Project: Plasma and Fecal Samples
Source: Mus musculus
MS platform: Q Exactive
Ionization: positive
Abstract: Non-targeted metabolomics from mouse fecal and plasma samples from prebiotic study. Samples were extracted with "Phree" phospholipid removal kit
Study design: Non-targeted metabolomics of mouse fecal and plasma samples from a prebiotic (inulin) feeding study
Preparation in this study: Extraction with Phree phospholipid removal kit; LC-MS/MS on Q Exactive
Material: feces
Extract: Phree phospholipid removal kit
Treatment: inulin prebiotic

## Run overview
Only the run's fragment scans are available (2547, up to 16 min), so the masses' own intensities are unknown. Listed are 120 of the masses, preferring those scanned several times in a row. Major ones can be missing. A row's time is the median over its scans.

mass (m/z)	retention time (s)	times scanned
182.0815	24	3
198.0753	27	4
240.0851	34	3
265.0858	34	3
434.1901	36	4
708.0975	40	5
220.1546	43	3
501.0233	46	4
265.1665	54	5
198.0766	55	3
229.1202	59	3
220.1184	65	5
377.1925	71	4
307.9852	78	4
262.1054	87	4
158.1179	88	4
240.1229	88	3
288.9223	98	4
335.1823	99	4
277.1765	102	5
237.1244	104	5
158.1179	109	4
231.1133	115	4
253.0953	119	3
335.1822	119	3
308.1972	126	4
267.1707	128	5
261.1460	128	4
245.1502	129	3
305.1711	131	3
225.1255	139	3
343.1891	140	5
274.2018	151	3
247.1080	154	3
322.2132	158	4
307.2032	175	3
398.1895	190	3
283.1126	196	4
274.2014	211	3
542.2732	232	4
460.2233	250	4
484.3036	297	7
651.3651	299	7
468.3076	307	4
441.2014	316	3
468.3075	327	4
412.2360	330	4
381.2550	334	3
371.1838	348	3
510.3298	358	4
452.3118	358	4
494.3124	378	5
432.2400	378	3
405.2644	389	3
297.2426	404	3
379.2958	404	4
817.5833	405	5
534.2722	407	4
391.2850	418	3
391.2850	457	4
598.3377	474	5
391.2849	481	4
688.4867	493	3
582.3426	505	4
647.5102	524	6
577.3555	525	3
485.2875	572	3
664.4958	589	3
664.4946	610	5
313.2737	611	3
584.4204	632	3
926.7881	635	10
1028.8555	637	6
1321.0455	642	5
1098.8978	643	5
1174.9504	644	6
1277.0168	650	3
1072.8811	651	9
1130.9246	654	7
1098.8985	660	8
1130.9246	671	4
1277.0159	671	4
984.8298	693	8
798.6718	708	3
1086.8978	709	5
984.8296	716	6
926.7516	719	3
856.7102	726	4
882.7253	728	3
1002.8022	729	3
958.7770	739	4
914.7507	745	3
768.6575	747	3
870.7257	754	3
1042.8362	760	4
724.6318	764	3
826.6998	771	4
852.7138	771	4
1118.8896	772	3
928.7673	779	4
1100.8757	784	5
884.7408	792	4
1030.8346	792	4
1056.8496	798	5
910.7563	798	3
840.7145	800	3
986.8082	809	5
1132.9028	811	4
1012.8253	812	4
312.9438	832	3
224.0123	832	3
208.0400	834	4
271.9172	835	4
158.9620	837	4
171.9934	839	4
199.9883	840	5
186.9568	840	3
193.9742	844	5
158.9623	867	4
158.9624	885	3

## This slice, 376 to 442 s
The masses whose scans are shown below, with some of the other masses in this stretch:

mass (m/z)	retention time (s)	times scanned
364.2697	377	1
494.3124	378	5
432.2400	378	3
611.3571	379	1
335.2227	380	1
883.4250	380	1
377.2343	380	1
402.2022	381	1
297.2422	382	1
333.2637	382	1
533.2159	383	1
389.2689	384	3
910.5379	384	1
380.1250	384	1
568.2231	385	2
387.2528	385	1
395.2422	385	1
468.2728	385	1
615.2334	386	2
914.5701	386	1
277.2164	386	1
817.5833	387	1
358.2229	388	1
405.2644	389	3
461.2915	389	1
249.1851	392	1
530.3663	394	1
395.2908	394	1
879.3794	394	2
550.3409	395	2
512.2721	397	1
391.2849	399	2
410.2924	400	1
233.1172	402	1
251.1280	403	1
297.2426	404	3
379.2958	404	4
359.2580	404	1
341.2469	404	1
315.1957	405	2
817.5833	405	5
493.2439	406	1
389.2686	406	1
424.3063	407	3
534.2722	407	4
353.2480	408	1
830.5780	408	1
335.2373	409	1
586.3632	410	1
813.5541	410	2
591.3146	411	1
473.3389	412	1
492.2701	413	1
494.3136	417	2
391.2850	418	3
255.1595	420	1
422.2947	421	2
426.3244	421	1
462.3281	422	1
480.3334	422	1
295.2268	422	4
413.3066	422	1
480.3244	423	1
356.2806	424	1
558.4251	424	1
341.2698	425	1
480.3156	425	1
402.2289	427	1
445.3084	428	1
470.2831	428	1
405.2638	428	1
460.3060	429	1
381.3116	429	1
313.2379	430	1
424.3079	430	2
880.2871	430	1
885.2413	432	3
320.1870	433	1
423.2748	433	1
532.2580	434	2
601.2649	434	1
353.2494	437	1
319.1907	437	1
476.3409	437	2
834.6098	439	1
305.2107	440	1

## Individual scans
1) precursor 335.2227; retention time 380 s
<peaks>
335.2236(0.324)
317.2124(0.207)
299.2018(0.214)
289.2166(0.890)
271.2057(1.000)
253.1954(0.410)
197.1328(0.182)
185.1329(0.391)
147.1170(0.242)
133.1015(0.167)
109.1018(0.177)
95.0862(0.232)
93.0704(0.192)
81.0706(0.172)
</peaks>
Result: Ion C20H31O4+, likely [M+H]+ of C20H30O4; structure open.
Peak formulas, by exact mass:
  81.0706: C6H9+
  93.0704: C7H9+
  95.0862: C7H11+
  109.1018: C8H13+
  133.1015: C10H13+
  147.1170: C11H15+
  185.1329: C14H17+
  253.1954: C19H25+
  271.2057: C19H27O+
  289.2166: C19H29O2+
  299.2018: C20H27O2+
  317.2124: C20H29O3+
  335.2236: C20H31O4+ precursor
Possible structures for C20H30O4 [M+H]+ (probability):
  Agathic acid, C=C1CCC2C(C)(C(=O)O)CCCC2(C)C1CCC(C)=CC(=O)O (9%)
  C=CC1(C)CC(O)C2(CCC3C(C)(C(=O)O)CCCC3(C)C2=O)C1 (9%)
  CC1(C(=O)O)CCCC2(C)C3CCC4CC3(CCC12)CC4C(=O)O (7%)
  none of these (75%)

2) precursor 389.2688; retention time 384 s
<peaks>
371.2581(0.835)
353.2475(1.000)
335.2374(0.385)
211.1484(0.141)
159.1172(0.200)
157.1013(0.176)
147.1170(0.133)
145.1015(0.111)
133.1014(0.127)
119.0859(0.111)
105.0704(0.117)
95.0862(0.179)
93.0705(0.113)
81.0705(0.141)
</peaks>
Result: C24H36O4, [M+H]+: CC(CCC(=O)O)C1CCC2C3C(=O)CC4CC(=O)CCC4(C)C3CCC12C or an isomer (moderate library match).
Peak formulas, by exact mass:
  81.0705: C6H9+
  93.0705: C7H9+
  95.0862: C7H11+
  105.0704: C8H9+
  119.0859: C9H11+
  133.1014: C10H13+
  145.1015: C11H13+
  147.1170: C11H15+
  157.1013: C12H13+
  159.1172: C12H15+
  211.1484: C16H19+
  335.2374: C24H31O+
  353.2475: C24H33O2+
  371.2581: C24H35O3+

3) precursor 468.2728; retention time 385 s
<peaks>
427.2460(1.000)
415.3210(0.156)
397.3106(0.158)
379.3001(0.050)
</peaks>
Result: Candidate ion formulas, none certain: C21H43NO8P+, score 0.25. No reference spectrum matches.

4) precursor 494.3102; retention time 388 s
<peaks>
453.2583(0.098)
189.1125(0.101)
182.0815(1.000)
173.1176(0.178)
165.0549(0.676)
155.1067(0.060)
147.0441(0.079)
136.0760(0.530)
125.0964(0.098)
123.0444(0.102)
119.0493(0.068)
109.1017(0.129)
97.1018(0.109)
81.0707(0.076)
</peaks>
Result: Ion C27H44NO7+, likely [M+H]+ of C27H43NO7; structure open. Likely class: Carboxylic acids and derivatives.
Peak formulas, by exact mass:
  81.0707: C6H9+
  97.1018: C7H13+
  109.1017: C8H13+
  119.0493: C8H7O+
  123.0444: C7H7O2+
  125.0964: C8H13O+
  136.0760: C8H10NO+
  147.0441: C9H7O2+
  155.1067: C9H15O2+
  165.0549: C9H9O3+
  173.1176: C9H17O3+
  182.0815: C9H12NO3+
  189.1125: C9H17O4+

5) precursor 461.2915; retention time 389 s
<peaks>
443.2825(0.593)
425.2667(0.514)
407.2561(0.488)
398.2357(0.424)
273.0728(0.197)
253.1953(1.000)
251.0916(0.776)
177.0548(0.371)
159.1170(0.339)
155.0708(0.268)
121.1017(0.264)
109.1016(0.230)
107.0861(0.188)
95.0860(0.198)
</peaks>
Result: Mass differences fit H2O to 443.2825. Fragments with one fitting formula: 159.1170 C12H15+, 155.0708 C8H11O3+, 121.1017 C9H13+, 109.1016 C8H13+, 107.0861 C8H11+, 95.0860 C7H11+. Formula: undetermined. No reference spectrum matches. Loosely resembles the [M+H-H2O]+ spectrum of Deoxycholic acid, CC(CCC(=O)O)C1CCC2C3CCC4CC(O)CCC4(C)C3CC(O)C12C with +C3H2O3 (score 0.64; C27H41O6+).

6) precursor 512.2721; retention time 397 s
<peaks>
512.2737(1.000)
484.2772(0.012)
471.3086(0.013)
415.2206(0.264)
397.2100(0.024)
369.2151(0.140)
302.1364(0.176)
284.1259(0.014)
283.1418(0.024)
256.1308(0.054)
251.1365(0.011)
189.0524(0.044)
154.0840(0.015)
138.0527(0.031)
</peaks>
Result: Ion C26H39N3NaO6+, likely [M+Na]+ of C26H39N3O6; structure open. Likely class: Carboxylic acids and derivatives.
Peak formulas, by exact mass:
  138.0527: C5H9NNaO2+
  154.0840: C6H13NNaO2+
  189.0524: C9H10NaO3+
  251.1365: C11H20N2NaO3+
  283.1418: C15H20N2NaO2+
  369.2151: C20H30N2NaO3+
  397.2100: C21H30N2NaO4+
  415.2206: C21H32N2NaO5+
  484.2772: C25H39N3NaO5+
  512.2737: C26H39N3NaO6+ precursor

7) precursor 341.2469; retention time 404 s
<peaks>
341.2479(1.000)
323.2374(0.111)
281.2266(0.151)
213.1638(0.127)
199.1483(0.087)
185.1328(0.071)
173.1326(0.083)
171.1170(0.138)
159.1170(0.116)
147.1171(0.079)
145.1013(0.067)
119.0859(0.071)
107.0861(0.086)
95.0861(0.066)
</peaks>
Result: Ion formula C23H33O2+; adduct and structure open. Likely class: Steroids and steroid derivatives.
Peak formulas, by exact mass:
  95.0861: C7H11+
  107.0861: C8H11+
  119.0859: C9H11+
  145.1013: C11H13+
  147.1171: C11H15+
  159.1170: C12H15+
  171.1170: C13H15+
  173.1326: C13H17+
  185.1328: C14H17+
  199.1483: C15H19+
  213.1638: C16H21+
  281.2266: C21H29+
  323.2374: C23H31O+
  341.2479: C23H33O2+ precursor

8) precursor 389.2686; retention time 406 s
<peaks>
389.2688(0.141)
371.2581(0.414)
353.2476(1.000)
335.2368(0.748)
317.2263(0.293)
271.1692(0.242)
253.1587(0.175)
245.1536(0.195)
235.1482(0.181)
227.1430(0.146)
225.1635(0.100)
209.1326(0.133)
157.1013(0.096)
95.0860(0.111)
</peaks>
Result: Ion formula C24H37O4+; adduct and structure open. Likely class: Steroids and steroid derivatives.
Peak formulas, by exact mass:
  95.0860: C7H11+
  157.1013: C12H13+
  209.1326: C16H17+
  225.1635: C17H21+
  227.1430: C16H19O+
  245.1536: C16H21O2+
  271.1692: C18H23O2+
  317.2263: C24H29+
  335.2368: C24H31O+
  353.2476: C24H33O2+
  371.2581: C24H35O3+
  389.2688: C24H37O4+ precursor

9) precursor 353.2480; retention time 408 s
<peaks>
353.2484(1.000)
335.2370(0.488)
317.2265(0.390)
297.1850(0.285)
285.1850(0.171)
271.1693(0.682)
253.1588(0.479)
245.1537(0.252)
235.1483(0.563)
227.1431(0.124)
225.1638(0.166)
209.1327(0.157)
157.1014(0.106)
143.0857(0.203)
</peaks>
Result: Ion formula C24H33O2+; adduct and structure open. Likely class: Steroids and steroid derivatives.
Peak formulas, by exact mass:
  143.0857: C11H11+
  157.1014: C12H13+
  209.1327: C16H17+
  225.1638: C17H21+
  227.1431: C16H19O+
  235.1483: C18H19+
  245.1537: C16H21O2+
  253.1588: C18H21O+
  271.1693: C18H23O2+
  285.1850: C19H25O2+
  297.1850: C20H25O2+
  317.2265: C24H29+
  335.2370: C24H31O+
  353.2484: C24H33O2+ precursor

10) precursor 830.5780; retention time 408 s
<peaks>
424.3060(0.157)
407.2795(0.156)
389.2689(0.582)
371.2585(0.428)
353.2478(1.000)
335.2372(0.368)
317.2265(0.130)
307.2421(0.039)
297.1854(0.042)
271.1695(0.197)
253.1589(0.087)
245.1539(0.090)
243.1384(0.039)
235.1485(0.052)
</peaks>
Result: Likely 3-Dehydrocholic acid, CC(CCC(=O)O)C1CCC2C3C(O)CC4CC(=O)CCC4(C)C3CC(O)C12C or a close isomer (C24H38O5, [2M+NH4]+). Likely class: Steroids and steroid derivatives. This ion alone may not settle the call.
Peak formulas, by exact mass:
  235.1485: C18H19+
  245.1539: C16H21O2+
  253.1589: C18H21O+
  271.1695: C18H23O2+
  297.1854: C20H25O2+
  317.2265: C24H29+
  335.2372: C24H31O+
  353.2478: C24H33O2+
  371.2585: C24H35O3+
  389.2689: C24H37O4+
  407.2795: C24H39O5+
  424.3060: C24H42NO5+

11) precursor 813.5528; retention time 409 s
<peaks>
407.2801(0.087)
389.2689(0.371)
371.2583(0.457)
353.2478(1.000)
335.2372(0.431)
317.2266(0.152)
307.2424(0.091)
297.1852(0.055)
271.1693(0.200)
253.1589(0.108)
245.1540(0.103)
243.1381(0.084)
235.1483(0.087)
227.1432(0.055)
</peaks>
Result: Comes out with scan 10, and the two masses fit one molecule, C24H38O5, as [2M+NH4]+ there and [2M+H]+ here. The ion is then C48H77O10+.
Peak formulas, by exact mass:
  227.1432: C16H19O+
  235.1483: C18H19+
  243.1381: C16H19O2+
  245.1540: C16H21O2+
  253.1589: C18H21O+
  271.1693: C18H23O2+
  297.1852: C20H25O2+
  307.2424: C23H31+
  317.2266: C24H29+
  335.2372: C24H31O+
  353.2478: C24H33O2+
  371.2583: C24H35O3+
  389.2689: C24H37O4+
  407.2801: C24H39O5+

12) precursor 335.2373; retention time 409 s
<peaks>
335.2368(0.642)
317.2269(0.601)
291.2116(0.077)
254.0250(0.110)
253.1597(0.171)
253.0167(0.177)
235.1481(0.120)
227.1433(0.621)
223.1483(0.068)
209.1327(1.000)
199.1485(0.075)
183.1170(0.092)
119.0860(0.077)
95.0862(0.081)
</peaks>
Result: Tentative composition C24H31O+.
Peak formulas, by exact mass:
  95.0862: C7H11+
  119.0860: C9H11+
  183.1170: C14H15+
  199.1485: C15H19+
  209.1327: C16H17+
  223.1483: C17H19+
  227.1433: C16H19O+
  235.1481: C18H19+
  253.1597: C18H21O+
  291.2116: C22H27+
  317.2269: C24H29+
  335.2368: C24H31O+ precursor

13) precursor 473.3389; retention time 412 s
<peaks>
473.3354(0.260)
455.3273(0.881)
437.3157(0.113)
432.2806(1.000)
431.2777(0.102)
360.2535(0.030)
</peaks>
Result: Tentative composition C28H45N2O4+.

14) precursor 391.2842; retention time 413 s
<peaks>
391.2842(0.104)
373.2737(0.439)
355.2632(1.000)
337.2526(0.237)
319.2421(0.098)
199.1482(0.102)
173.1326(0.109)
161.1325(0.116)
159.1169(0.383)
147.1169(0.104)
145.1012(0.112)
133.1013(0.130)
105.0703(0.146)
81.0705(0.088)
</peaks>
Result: Ion formula C24H39O4+; adduct and structure open. Likely class: Steroids and steroid derivatives.
Peak formulas, by exact mass:
  81.0705: C6H9+
  105.0703: C8H9+
  133.1013: C10H13+
  145.1012: C11H13+
  147.1169: C11H15+
  159.1169: C12H15+
  161.1325: C12H17+
  173.1326: C13H17+
  199.1482: C15H19+
  319.2421: C24H31+
  337.2526: C24H33O+
  355.2632: C24H35O2+
  373.2737: C24H37O3+
  391.2842: C24H39O4+ precursor

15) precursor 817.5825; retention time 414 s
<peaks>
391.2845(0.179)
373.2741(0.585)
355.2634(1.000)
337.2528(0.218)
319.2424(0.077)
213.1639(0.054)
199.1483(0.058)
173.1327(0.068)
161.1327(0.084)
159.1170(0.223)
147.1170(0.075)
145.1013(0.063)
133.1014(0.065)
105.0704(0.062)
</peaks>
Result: Ion formula C48H81O10+; adduct and structure open. Likely class: Steroids and steroid derivatives.
Peak formulas, by exact mass:
  105.0704: C8H9+
  133.1014: C10H13+
  145.1013: C11H13+
  147.1170: C11H15+
  159.1170: C12H15+
  161.1327: C12H17+
  173.1327: C13H17+
  199.1483: C15H19+
  213.1639: C16H21+
  319.2424: C24H31+
  337.2528: C24H33O+
  355.2634: C24H35O2+
  373.2741: C24H37O3+
  391.2845: C24H39O4+

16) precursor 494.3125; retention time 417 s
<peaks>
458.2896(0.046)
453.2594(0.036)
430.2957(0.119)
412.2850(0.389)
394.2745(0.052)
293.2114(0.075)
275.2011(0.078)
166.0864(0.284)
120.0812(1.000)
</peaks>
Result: Mass differences fit CH2O2 + H2O to 430.2957. Candidate ion formulas, none certain: C27H44NO7+, score 0.75. Assuming C27H44NO7+: assigned product ions: 458.2896 C27H40NO5+, 430.2957 C26H40NO4+, 412.2850 C26H38NO3+, 394.2745 C26H36NO2+, 293.2114 C18H29O3+, 275.2011 C18H27O2+, 166.0864 C9H12NO2+, 120.0812 C8H10N+. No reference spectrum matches.

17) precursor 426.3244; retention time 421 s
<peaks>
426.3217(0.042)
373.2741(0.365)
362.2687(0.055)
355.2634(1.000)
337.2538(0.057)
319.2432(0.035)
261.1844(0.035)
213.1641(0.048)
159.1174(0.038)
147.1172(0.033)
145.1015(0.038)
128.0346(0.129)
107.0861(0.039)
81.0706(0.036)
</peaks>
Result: Muricholic acid, CC(CCC(=O)O)C1CCC2C3C(O)C(O)C4CC(O)CCC4(C)C3CCC12C or a close isomer (C24H40O5, [M+NH4]+). Likely class: Steroids and steroid derivatives.
Peak formulas, by exact mass:
  213.1641: C16H21+
  337.2538: C24H33O+
  355.2634: C24H35O2+
  362.2687: C22H36NO3+
  373.2741: C24H37O3+
  426.3217: C24H44NO5+ precursor
Possible structures for C24H40O5 [M+NH4]+ (probability):
  Muricholic acid, CC(CCC(=O)O)C1CCC2C3C(O)C(O)C4CC(O)CCC4(C)C3CCC12C (47%)
  CC(CCC(=O)O)C1CCC2C3C(O)CC4CC(O)CCC4(C)C3C(O)CC12C (5%)
  none of these (48%)

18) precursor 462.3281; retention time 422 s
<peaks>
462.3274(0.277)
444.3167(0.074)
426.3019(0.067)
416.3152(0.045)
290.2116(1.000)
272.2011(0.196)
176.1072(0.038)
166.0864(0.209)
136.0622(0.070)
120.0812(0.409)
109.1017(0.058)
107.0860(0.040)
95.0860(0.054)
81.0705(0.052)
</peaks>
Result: Fragments with one fitting formula: 136.0622 C5H6N5+, 120.0812 C8H10N+, 109.1017 C8H13+, 95.0860 C7H11+, 81.0705 C6H9+. Often a marker: 120.0812 (phenylalanine immonium); isomers are possible. Candidate ion formulas, none certain: C21H44N5O6+, score 0.14. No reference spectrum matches.

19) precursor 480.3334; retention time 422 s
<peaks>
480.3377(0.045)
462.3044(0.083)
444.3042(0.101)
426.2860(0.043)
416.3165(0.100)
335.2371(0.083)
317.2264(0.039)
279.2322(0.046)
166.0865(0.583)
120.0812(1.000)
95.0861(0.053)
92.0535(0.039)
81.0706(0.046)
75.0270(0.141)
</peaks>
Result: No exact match. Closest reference: Phe-gMCA, CC(CCC(=O)NC(Cc1ccccc1)C(=O)O)C1CCC2C3C(O)C(O)C4CC(O)CCC4(C)C3CCC12C ([M+H]+ 556.3633), shifted by -76.0313 (-C6H4). So [M+H]+ of C27H45NO6. The formula is firmer than the structure.
Peak formulas, by exact mass:
  81.0706: C6H9+
  95.0861: C7H11+
  120.0812: C8H10N+
  166.0865: C9H12NO2+
  279.2322: C18H31O2+
  480.3377: C27H46NO6+ precursor

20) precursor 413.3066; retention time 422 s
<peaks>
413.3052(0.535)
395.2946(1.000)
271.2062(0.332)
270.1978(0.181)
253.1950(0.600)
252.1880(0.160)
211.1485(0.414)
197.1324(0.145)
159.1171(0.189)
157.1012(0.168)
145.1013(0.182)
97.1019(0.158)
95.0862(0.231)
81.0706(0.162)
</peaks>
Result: Ion formula C27H41O3+; adduct and structure open. Likely class: Steroids and steroid derivatives.
Peak formulas, by exact mass:
  81.0706: C6H9+
  95.0862: C7H11+
  97.1019: C7H13+
  145.1013: C11H13+
  157.1012: C12H13+
  159.1171: C12H15+
  197.1324: C15H17+
  211.1485: C16H19+
  252.1880: C19H24+•
  253.1950: C19H25+
  270.1978: C19H26O+•
  271.2062: C19H27O+
  395.2946: C27H39O2+
  413.3052: C27H41O3+ precursor

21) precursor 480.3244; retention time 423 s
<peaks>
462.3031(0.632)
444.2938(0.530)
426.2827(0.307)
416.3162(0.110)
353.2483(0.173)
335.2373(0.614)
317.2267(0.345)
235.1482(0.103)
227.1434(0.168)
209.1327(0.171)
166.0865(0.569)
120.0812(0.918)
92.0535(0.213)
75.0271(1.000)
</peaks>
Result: Fragments with one fitting formula: 120.0812 C8H10N+. Often a marker: 120.0812 (phenylalanine immonium); isomers are possible. Formula: undetermined. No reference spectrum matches.

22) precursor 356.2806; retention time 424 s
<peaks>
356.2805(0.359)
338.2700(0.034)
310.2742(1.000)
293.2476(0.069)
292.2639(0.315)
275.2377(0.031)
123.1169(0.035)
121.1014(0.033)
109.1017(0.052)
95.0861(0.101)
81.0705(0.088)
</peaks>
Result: Ion C20H38NO4+, likely [M+H]+ of C20H37NO4; structure open.
Peak formulas, by exact mass:
  81.0705: C6H9+
  95.0861: C7H11+
  109.1017: C8H13+
  292.2639: C19H34NO+
  293.2476: C19H33O2+
  310.2742: C19H36NO2+
  356.2805: C20H38NO4+ precursor
Possible structures for C20H37NO4 [M+H]+ (probability):
  NC(CCCCCCCCC=CCCCCCCCC(=O)O)C(=O)O (in silico) (15%)
  18-(carboxymethylamino)octadec-9-enoic acid, O=C(O)CCCCCCCC=CCCCCCCCCNCC(=O)O (11%)
  none of these (74%)

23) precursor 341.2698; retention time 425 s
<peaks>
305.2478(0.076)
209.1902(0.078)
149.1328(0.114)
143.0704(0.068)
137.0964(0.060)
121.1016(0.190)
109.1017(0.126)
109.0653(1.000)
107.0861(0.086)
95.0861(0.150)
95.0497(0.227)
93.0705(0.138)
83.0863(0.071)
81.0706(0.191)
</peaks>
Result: Ion formula C20H37O4+; adduct and structure open.
Peak formulas, by exact mass:
  81.0706: C6H9+
  83.0863: C6H11+
  93.0705: C7H9+
  95.0497: C6H7O+
  95.0861: C7H11+
  107.0861: C8H11+
  109.0653: C7H9O+
  109.1017: C8H13+
  121.1016: C9H13+
  137.0964: C9H13O+
  143.0704: C7H11O3+
  149.1328: C11H17+
  209.1902: C14H25O+
  305.2478: C20H33O2+

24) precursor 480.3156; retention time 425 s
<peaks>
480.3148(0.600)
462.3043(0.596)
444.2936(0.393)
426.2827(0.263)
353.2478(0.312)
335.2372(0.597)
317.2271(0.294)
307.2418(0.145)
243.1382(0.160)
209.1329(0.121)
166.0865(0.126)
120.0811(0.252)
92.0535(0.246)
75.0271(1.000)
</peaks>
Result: Ion C27H46NO4S+, likely [M+H]+ of C27H45NO4S; structure open. Likely class: Steroids and steroid derivatives.
Peak formulas, by exact mass:
  75.0271: C3H7S+
  92.0535: C3H10NS+
  120.0811: C8H10N+
  166.0865: C9H12NO2+
  209.1329: C16H17+
  243.1382: C16H19O2+
  317.2271: C24H29+
  335.2372: C24H31O+
  353.2478: C24H33O2+
  426.2827: C27H40NOS+
  444.2936: C27H42NO2S+
  462.3043: C27H44NO3S+
  480.3148: C27H46NO4S+ precursor
Possible structures for C27H45NO4S [M+H]+ (probability):
  CSCCNC(=O)CCC(C)C1CCC2C3C(O)CC4CC(O)CCC4(C)C3CC(=O)C12C (in silico) (14%)
  none of these (86%)

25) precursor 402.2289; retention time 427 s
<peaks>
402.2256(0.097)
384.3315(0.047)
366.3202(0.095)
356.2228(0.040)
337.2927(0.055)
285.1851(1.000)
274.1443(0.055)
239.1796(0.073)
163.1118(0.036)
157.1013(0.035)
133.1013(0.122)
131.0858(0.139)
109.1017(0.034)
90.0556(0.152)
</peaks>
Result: Tentative composition C23H32NO5+.
Peak formulas, by exact mass:
  90.0556: C3H8NO2+
  131.0858: C10H11+
  133.1013: C10H13+
  239.1796: C18H23+
  274.1443: C16H20NO3+
  285.1851: C19H25O2+
  356.2228: C22H30NO3+
  402.2256: C23H32NO5+ precursor
Possible structures for C23H31NO5 [M+H]+ (probability):
  CC(NC(=O)C(C)c1ccc2c(c1)CCC1C(C)(C(=O)O)CCCC21C)C(=O)O (in silico) (12%)
  none of these (88%)

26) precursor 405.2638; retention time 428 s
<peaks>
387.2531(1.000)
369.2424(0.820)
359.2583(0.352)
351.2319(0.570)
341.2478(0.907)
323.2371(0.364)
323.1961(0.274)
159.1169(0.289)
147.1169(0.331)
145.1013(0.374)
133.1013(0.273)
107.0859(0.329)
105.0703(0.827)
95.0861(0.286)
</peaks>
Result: Ion C24H37O5+, likely [M+H]+ of C24H36O5; structure open. Likely class: Steroids and steroid derivatives.
Peak formulas, by exact mass:
  95.0861: C7H11+
  105.0703: C8H9+
  107.0859: C8H11+
  133.1013: C10H13+
  145.1013: C11H13+
  147.1169: C11H15+
  159.1169: C12H15+
  323.2371: C23H31O+
  341.2478: C23H33O2+
  351.2319: C24H31O2+
  359.2583: C23H35O3+
  369.2424: C24H33O3+
  387.2531: C24H35O4+
Possible structures for C24H36O5 [M+H]+ (probability):
  6,7-diketolithocholic acid, CC(CCC(=O)O)C1CCC2C3C(=O)C(=O)C4CC(O)CCC4(C)C3CCC12C (5%)
  CC(CCC(=O)O)C1CCC2C3CCC4CC(O)C(=O)C(=O)C4(C)C3CCC12C (4%)
  2beta,3beta-Dihydroxy-6-oxo-5alpha-chol-7-en-24-oic acid, CC(CCC(=O)O)C1CCC2C3=CC(=O)C4CC(O)C(O)CC4(C)C3CCC21C (4%)
  none of these (87%)

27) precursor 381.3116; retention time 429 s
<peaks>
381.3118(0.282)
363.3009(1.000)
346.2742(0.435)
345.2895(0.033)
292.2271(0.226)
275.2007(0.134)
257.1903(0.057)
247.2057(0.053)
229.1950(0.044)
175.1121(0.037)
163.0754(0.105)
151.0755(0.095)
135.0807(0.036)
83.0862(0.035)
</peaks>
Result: Ion formula C22H41N2O3+; adduct and structure open.
Peak formulas, by exact mass:
  151.0755: C9H11O2+
  163.0754: C10H11O2+
  247.2057: C17H27O+
  292.2271: C18H30NO2+
  346.2742: C22H36NO2+
  363.3009: C22H39N2O2+
  381.3118: C22H41N2O3+ precursor

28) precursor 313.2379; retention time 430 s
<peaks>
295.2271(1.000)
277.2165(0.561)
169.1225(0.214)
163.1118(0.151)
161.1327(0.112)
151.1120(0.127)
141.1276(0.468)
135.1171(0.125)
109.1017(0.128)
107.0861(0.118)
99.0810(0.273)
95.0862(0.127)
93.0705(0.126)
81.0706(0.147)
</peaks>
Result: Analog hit: FA 18:2;O | [M+H]+ | delta +15.9949 | +O. That gives C18H32O4 ([M+H]+). Most simply an extra oxygen (hydroxylated or oxidized form), position undetermined. Treat the relationship as a lead only.
Peak formulas, by exact mass:
  81.0706: C6H9+
  93.0705: C7H9+
  95.0862: C7H11+
  99.0810: C6H11O+
  107.0861: C8H11+
  109.1017: C8H13+
  135.1171: C10H15+
  151.1120: C10H15O+
  161.1327: C12H17+
  163.1118: C11H15O+
  169.1225: C10H17O2+
  277.2165: C18H29O2+
  295.2271: C18H31O3+

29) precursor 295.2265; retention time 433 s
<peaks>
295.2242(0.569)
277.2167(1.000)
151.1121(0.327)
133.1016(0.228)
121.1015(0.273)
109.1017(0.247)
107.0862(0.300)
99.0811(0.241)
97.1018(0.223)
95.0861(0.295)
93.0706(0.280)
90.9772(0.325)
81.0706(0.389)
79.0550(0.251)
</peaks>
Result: Tentative: FA 18:3;O (C18H30O3, [M+H]+). Belongs to fatty acid.
Peak formulas, by exact mass:
  79.0550: C6H7+
  81.0706: C6H9+
  93.0706: C7H9+
  95.0861: C7H11+
  97.1018: C7H13+
  99.0811: C6H11O+
  107.0862: C8H11+
  109.1017: C8H13+
  121.1015: C9H13+
  133.1016: C10H13+
  151.1121: C10H15O+
  277.2167: C18H29O2+
  295.2242: C18H31O3+ precursor

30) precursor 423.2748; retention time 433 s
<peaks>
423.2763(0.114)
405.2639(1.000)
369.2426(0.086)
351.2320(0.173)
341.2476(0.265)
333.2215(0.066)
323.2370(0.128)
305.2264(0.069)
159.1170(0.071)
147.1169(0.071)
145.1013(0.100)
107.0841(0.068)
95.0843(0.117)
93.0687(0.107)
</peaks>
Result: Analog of 12-Ketolithocholic acid (CC(CCC(=O)O)C1CCC2C3CCC4CC(O)CCC4(C)C3CC(=O)C12C); mass difference +31.9898, +O2. Likely C24H38O6, observed as [M+H]+. The formula is firmer than the structure.
Peak formulas, by exact mass:
  145.1013: C11H13+
  147.1169: C11H15+
  159.1170: C12H15+
  341.2476: C23H33O2+
  351.2320: C24H31O2+
  369.2426: C24H33O3+
  405.2639: C24H37O5+
  423.2763: C24H39O6+ precursor

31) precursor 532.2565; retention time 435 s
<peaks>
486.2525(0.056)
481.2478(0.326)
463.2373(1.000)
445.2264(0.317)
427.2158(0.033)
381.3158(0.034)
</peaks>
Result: Candidate ion formulas, none certain: C23H45NNaO7P2+, score 0.32. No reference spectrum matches.

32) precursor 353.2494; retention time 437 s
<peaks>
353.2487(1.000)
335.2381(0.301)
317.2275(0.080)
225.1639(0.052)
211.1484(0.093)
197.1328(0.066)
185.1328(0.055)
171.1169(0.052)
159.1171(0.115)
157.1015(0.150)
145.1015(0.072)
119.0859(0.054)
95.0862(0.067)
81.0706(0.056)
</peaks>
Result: Ion formula C24H33O2+; adduct and structure open. Likely class: Steroids and steroid derivatives. Possibly formed in the source.
Peak formulas, by exact mass:
  81.0706: C6H9+
  95.0862: C7H11+
  119.0859: C9H11+
  145.1015: C11H13+
  157.1015: C12H13+
  159.1171: C12H15+
  171.1169: C13H15+
  185.1328: C14H17+
  197.1328: C15H17+
  211.1484: C16H19+
  225.1639: C17H21+
  317.2275: C24H29+
  335.2381: C24H31O+
  353.2487: C24H33O2+ precursor

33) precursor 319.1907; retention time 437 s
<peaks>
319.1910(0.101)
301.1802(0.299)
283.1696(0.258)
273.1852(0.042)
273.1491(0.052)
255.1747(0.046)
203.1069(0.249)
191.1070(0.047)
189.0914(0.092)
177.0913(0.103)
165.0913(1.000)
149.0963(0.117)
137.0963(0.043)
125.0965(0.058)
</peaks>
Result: Ion formula C19H27O4+; adduct and structure open.
Peak formulas, by exact mass:
  125.0965: C8H13O+
  137.0963: C9H13O+
  149.0963: C10H13O+
  165.0913: C10H13O2+
  177.0913: C11H13O2+
  189.0914: C12H13O2+
  191.1070: C12H15O2+
  203.1069: C13H15O2+
  255.1747: C18H23O+
  273.1491: C17H21O3+
  273.1852: C18H25O2+
  283.1696: C19H23O2+
  301.1802: C19H25O3+
  319.1910: C19H27O4+ precursor

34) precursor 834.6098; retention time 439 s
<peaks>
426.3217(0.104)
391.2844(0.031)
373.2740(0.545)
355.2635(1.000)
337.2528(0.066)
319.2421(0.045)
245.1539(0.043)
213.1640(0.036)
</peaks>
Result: Ion formula C48H84NO10+; adduct and structure open.
Peak formulas, by exact mass:
  245.1539: C16H21O2+
  319.2421: C24H31+
  337.2528: C24H33O+
  355.2635: C24H35O2+
  373.2740: C24H37O3+
  426.3217: C24H44NO5+

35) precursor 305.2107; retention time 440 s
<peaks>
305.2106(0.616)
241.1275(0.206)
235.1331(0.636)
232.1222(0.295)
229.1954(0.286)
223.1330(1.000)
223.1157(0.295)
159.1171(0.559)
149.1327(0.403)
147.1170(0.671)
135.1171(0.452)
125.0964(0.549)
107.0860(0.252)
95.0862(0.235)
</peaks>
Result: Ion formula C19H29O3+; adduct and structure open.
Peak formulas, by exact mass:
  95.0862: C7H11+
  107.0860: C8H11+
  125.0964: C8H13O+
  135.1171: C10H15+
  147.1170: C11H15+
  149.1327: C11H17+
  159.1171: C12H15+
  223.1330: C13H19O3+
  229.1954: C17H25+
  235.1331: C14H19O3+
  305.2106: C19H29O3+ precursor

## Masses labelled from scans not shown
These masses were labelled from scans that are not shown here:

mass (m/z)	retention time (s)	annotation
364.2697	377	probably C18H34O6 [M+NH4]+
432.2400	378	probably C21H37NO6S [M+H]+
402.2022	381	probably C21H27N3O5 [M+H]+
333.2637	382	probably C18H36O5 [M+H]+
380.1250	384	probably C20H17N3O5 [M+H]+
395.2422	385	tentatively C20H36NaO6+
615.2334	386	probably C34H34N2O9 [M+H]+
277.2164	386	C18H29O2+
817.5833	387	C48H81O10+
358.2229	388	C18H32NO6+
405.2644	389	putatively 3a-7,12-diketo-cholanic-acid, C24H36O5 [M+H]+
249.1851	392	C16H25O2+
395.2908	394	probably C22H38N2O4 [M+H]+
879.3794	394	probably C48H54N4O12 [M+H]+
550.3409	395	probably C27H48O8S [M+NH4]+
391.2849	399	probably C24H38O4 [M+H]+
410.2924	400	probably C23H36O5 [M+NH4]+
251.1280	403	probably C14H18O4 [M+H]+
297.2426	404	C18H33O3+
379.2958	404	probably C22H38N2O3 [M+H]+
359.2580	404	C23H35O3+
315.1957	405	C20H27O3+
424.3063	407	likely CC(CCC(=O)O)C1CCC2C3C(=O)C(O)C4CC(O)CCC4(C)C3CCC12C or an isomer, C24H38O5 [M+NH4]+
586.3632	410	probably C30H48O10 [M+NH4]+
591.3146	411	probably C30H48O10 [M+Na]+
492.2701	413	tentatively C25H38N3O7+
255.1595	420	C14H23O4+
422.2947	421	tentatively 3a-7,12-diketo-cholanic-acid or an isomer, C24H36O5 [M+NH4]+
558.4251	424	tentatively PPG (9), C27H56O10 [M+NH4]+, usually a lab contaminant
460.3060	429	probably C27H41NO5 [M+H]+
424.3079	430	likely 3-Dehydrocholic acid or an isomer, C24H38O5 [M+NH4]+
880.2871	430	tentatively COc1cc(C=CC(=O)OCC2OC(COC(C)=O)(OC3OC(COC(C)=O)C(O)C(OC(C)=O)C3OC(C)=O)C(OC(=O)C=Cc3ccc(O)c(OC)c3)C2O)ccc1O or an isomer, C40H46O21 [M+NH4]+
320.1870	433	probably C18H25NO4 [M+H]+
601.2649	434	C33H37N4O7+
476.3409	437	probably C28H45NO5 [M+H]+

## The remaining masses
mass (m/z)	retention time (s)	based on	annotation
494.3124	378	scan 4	probably C27H43NO7 [M+H]+
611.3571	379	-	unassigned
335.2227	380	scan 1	probably C20H30O4 [M+H]+
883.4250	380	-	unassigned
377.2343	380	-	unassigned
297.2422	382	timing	probably [M+H-2H2O]+ of the molecule that gives 333.2637 (C18H36O5)
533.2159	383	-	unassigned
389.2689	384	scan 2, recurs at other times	tentatively CC(CCC(=O)O)C1CCC2C3C(=O)CC4CC(=O)CCC4(C)C3CCC12C or an isomer, C24H36O4 [M+H]+ (perhaps background, or a peak's tail)
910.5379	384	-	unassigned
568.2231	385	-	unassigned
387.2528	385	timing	probably [M+H-H2O]+ of the molecule that gives 405.2644 (putatively 3a-7,12-diketo-cholanic-acid)
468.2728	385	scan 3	unassigned
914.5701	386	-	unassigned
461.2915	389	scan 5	unassigned
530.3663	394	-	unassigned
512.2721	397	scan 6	probably C26H39N3O6 [M+Na]+
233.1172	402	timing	probably [M+H-H2O]+ of the molecule that gives 251.1280 (C14H18O4)
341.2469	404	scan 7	C23H33O2+
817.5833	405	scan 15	C48H81O10+
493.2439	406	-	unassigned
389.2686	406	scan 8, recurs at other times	C24H37O4+ (perhaps background, or a peak's tail)
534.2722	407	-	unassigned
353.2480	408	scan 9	C24H33O2+
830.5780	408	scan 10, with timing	likely 3-Dehydrocholic acid or an isomer, C24H38O5 [2M+NH4]+, though it may just be [2M+NH4]+ of the molecule that gives 424.3063 (C24H38O5)
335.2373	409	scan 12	tentatively C24H31O+
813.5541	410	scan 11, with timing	probably [2M+H]+ of the molecule that gives 424.3063 (C24H38O5)
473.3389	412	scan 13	tentatively C28H45N2O4+
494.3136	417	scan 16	unassigned
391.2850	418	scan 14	C24H39O4+
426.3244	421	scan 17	Muricholic acid or an isomer, C24H40O5 [M+NH4]+
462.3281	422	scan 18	unassigned
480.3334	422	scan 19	probably C27H45NO6 [M+H]+
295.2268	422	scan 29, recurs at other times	tentatively FA 18:3;O or an isomer, C18H30O3 [M+H]+ (perhaps background, or a peak's tail)
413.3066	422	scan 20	C27H41O3+
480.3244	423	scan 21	unassigned
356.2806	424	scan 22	probably C20H37NO4 [M+H]+
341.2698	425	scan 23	C20H37O4+
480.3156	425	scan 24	probably C27H45NO4S [M+H]+
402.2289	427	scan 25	tentatively C23H32NO5+
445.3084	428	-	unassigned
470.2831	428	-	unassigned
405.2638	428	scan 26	probably C24H36O5 [M+H]+
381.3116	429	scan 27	C22H41N2O3+
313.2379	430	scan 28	probably C18H32O4 [M+H]+
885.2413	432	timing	probably [M+Na]+ of the molecule that gives 880.2871 (C40H46O21)
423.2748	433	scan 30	probably C24H38O6 [M+H]+
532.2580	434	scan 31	unassigned
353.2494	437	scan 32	C24H33O2+
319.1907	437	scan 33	C19H27O4+
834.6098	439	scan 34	C48H84NO10+
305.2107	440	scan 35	C19H29O3+

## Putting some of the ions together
- At 382 s, 2 masses probably come from one molecule, C18H36O5: 333.2637 [M+H]+ and 297.2422 [M+H-2H2O]+.
- At 389 s, 2 masses probably come from one molecule, putatively 3a-7,12-diketo-cholanic-acid (C24H36O5): 405.2644 [M+H]+ and 387.2528 [M+H-H2O]+.
- At 403 s, 2 masses probably come from one molecule, C14H18O4: 251.1280 [M+H]+ and 233.1172 [M+H-H2O]+.
- At 407 s, 2 masses probably come from one molecule, likely CC(CCC(=O)O)C1CCC2C3C(=O)C(O)C4CC(O)CCC4(C)C3CCC12C or an isomer (C24H38O5): 424.3063 [M+NH4]+ and 813.5541 [2M+H]+.
- At 430 s, 2 masses probably come from one molecule, tentatively COc1cc(C=CC(=O)OCC2OC(COC(C)=O)(OC3OC(COC(C)=O)C(O)C(OC(C)=O)C3OC(C)=O)C(OC(=O)C=Cc3ccc(O)c(OC)c3)C2O)ccc1O or an isomer (C40H46O21): 880.2871 [M+NH4]+ and 885.2413 [M+Na]+.